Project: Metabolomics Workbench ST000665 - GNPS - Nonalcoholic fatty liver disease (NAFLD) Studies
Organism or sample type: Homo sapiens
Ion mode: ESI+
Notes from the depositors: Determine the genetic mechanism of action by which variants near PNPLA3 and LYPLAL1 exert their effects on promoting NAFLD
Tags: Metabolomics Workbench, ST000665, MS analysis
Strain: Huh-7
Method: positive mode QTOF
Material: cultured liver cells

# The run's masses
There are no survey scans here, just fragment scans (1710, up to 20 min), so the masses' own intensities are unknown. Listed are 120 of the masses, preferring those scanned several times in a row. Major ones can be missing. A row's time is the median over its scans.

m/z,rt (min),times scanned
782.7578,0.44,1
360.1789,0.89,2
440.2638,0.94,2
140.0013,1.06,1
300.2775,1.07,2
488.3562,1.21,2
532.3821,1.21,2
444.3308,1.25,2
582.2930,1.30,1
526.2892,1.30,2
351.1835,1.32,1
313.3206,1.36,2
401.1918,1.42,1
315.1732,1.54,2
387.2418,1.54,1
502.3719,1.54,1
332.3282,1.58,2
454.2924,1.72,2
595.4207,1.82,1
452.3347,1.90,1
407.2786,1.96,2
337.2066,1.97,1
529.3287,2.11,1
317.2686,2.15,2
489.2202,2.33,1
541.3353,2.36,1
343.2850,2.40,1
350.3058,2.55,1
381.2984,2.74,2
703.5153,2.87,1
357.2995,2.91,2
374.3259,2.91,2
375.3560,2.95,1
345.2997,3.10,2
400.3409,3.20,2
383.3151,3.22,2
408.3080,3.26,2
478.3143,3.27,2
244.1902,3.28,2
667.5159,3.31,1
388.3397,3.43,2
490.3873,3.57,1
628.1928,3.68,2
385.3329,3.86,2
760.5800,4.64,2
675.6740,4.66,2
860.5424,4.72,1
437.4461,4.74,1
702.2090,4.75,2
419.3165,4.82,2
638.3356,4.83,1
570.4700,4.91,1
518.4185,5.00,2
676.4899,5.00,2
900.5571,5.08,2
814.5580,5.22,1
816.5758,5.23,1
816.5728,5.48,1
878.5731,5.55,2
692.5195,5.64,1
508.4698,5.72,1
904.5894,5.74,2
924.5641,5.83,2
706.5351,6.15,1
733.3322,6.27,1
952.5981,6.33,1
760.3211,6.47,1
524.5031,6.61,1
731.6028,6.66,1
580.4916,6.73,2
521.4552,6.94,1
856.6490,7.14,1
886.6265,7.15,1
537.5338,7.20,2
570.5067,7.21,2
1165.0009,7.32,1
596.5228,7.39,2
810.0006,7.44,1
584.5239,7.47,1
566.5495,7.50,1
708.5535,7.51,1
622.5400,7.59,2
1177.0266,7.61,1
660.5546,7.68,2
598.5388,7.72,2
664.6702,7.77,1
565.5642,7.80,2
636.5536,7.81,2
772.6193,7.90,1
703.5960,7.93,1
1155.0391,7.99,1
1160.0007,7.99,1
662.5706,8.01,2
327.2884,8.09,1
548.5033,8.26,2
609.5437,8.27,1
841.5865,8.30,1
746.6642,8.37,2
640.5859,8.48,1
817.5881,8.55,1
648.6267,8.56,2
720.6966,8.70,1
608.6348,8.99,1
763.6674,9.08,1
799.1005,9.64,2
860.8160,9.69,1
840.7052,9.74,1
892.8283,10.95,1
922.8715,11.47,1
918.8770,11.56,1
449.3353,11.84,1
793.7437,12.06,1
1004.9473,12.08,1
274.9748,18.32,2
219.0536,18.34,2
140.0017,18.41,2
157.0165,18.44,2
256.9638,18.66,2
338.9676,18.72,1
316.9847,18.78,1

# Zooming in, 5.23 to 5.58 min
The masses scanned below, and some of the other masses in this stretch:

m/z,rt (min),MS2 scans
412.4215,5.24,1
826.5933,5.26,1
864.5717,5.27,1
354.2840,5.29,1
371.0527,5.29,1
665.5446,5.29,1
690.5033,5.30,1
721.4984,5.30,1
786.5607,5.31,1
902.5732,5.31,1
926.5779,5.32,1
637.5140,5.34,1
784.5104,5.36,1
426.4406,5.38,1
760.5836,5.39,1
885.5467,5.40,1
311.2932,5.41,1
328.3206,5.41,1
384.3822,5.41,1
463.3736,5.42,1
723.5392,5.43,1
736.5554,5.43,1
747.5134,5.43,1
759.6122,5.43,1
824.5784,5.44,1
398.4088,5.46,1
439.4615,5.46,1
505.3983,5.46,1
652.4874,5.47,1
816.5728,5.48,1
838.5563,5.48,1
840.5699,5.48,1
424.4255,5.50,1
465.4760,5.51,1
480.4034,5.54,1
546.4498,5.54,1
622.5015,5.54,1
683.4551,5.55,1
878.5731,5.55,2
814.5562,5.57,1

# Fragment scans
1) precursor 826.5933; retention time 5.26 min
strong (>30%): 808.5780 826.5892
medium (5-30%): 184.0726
Ion formula probably C46H85NO9P+. This scan alone may not settle the call.

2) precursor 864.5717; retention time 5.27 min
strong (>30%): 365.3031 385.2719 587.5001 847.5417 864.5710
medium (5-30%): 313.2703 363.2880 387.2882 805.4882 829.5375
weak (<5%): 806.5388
Ion formula probably C48H83NO10P+.
Fragment ions:
363.2880 = C23H39O3+
365.3031 = C23H41O3+
387.2882 = C25H39O3+
587.5001 = C38H67O4+
806.5388 = C45H77NO9P+ (C3H6O lost)
829.5375 = C48H78O9P+ (H2O + NH3 lost)
864.5710 = precursor

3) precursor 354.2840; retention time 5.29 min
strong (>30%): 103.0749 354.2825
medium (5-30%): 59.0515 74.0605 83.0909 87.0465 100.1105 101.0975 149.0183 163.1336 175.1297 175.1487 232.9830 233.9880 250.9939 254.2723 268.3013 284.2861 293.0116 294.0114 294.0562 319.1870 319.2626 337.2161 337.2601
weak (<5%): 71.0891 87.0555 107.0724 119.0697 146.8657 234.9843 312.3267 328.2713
Neutral losses: NH3 to 337.2601. Fragments with one fitting formula: 163.1336 C8H19O3+, 119.0697 C5H11O3+, 74.0605 C3H8NO+.

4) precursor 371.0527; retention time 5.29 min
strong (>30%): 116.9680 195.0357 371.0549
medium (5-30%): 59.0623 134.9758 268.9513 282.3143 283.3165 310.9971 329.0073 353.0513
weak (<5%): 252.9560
Reads as metal adduct ion. (p = 0.78)

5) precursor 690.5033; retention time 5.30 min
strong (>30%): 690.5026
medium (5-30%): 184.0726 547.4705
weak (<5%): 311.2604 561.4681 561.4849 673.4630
Fragments are those of a phosphatidylcholine. Mass fits PC 29:1, C37H72NO8P, as [M+H]+. Only the total of carbons and double bonds is known.
Fragment ions:
184.0726 = C5H15NO4P+
547.4705 = C35H63O4+
561.4849 = C36H65O4+
690.5026 = precursor

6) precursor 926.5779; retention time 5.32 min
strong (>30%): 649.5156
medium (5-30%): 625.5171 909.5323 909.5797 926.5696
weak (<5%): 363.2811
C49H85NO13P+; most likely C49H81O13P as [M+NH4]+. No structure assigned. (p = 0.84) Class: Glycerophospholipids.

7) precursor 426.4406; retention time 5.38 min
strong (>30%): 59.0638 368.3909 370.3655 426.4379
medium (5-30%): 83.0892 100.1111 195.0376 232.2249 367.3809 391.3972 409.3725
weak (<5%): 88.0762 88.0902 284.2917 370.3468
Fragments with one fitting formula: 100.1111 C6H14N+, 88.0762 C4H10NO+.

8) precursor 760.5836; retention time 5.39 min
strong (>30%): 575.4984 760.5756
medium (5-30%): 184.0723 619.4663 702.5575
Ion formula probably C42H83NO8P+.

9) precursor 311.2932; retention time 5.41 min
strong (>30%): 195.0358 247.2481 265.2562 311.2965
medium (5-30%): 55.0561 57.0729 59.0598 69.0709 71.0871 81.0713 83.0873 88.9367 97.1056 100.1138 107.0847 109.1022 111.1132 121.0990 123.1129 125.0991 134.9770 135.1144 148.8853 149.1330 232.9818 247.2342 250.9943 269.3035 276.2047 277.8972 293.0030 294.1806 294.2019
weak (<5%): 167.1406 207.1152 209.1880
Composition C20H39O2+; not identified further.

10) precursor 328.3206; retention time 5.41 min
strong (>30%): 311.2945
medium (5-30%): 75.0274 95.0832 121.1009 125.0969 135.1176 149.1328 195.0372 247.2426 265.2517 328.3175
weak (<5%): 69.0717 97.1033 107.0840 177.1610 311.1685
Probably FA 18:1 ethyl ester, C20H38O2, as [M+NH4]+. (p = 0.71).
Fragment ions:
121.1009 = C9H13+
125.0969 = C8H13O+
135.1176 = C10H15+
149.1328 = C11H17+
247.2426 = C18H31+
265.2517 = C18H33O+
311.2945 = C20H39O2+ (NH3 lost)
328.3175 = precursor

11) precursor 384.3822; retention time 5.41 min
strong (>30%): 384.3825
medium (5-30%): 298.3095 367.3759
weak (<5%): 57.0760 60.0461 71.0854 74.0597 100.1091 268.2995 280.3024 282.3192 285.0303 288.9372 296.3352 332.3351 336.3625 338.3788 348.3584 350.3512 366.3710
C24H50NO2+; most likely C24H49NO2 as [M+H]+. No structure assigned.

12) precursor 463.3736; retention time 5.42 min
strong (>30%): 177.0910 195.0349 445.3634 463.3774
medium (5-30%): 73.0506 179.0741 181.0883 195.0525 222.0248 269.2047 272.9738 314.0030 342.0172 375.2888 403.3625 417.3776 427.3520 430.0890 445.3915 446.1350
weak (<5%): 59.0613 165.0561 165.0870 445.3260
Composition C29H51O4+; not identified further. This scan alone may not settle the call.

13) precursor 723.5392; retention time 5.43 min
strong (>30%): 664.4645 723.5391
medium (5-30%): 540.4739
A weak lead: SM 34:2;O2, C39H77N2O6P, [M+Na]+. (p = 0.56).
Fragment ions:
664.4645 = C36H68NNaO6P+ (C3H9N lost)
723.5391 = precursor

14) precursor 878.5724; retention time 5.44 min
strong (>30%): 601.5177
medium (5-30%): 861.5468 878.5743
[M+NH4]+ of PI 36:3, C45H81O13P (rule-based lipid annotation).
Fragment ions:
601.5177 = C39H69O4+
861.5468 = C45H82O13P+ (NH3 lost)
878.5743 = precursor

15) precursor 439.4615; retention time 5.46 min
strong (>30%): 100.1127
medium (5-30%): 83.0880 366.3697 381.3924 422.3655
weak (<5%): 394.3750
Fragments with one fitting formula: 100.1127 C6H14N+. Candidate ion formulas, none certain: C28H59N2O+, score 0.27.

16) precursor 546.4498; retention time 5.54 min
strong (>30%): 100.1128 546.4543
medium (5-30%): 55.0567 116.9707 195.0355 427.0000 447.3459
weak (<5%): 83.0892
Candidate ion formulas, none certain: C34H60NO4+, score 0.54. If C34H60NO4+: fragment formulas: 447.3459 C28H47O4+, 100.1128 C6H14N+.

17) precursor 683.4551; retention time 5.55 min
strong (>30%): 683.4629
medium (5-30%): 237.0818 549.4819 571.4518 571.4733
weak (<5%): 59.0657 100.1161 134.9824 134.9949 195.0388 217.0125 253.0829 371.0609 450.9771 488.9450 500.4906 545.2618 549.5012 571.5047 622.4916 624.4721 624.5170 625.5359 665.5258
A weak lead: PA 33:1, C36H69O8P, [M+Na]+. This ion alone may not settle the call. (p = 0.52).
Fragment ions:
134.9824 = CH5NaO4P+
195.0388 = C4H13NaO5P+
571.4733 = C35H64NaO4+
683.4629 = precursor

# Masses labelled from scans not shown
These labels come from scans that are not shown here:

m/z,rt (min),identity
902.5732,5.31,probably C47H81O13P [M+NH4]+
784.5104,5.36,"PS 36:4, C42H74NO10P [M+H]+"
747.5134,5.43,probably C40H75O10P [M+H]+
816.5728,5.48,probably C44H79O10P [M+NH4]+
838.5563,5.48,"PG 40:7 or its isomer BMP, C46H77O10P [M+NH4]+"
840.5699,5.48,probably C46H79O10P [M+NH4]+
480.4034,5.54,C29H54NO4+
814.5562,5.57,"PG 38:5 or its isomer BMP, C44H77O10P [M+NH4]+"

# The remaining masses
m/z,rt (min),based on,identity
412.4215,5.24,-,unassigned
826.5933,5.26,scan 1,tentatively C46H85NO9P+
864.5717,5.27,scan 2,tentatively C48H83NO10P+
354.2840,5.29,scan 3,unassigned
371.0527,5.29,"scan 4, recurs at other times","probably a metal adduct ion (perhaps background, or a peak's tail)"
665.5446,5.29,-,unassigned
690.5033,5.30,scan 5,"PC 29:1, C37H72NO8P [M+H]+"
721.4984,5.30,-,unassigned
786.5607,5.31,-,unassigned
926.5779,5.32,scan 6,probably C49H81O13P [M+NH4]+
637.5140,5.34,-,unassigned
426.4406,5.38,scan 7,unassigned
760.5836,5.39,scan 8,tentatively C42H83NO8P+
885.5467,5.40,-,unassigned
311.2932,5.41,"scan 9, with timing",probably [M+H]+ of the molecule that gives 328.3206 (likely FA 18:1 ethyl ester)
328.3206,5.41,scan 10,"likely FA 18:1 ethyl ester, C20H38O2 [M+NH4]+"
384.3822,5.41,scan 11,probably C24H49NO2 [M+H]+
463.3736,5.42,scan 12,probably C29H51O4+
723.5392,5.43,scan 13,"tentatively SM 34:2;O2, C39H77N2O6P [M+Na]+"
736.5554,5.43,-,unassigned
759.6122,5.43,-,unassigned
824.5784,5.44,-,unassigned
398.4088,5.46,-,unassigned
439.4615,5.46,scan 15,unassigned
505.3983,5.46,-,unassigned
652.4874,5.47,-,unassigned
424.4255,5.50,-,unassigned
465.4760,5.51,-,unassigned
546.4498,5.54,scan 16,unassigned
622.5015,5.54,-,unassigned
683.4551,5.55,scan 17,"tentatively PA 33:1, C36H69O8P [M+Na]+"
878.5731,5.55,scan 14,"PI 36:3, C45H81O13P [M+NH4]+"

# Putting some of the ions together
- At 5.41 min, 2 masses probably come from one molecule, likely FA 18:1 ethyl ester (C20H38O2): 328.3206 [M+NH4]+ and 311.2932 [M+H]+.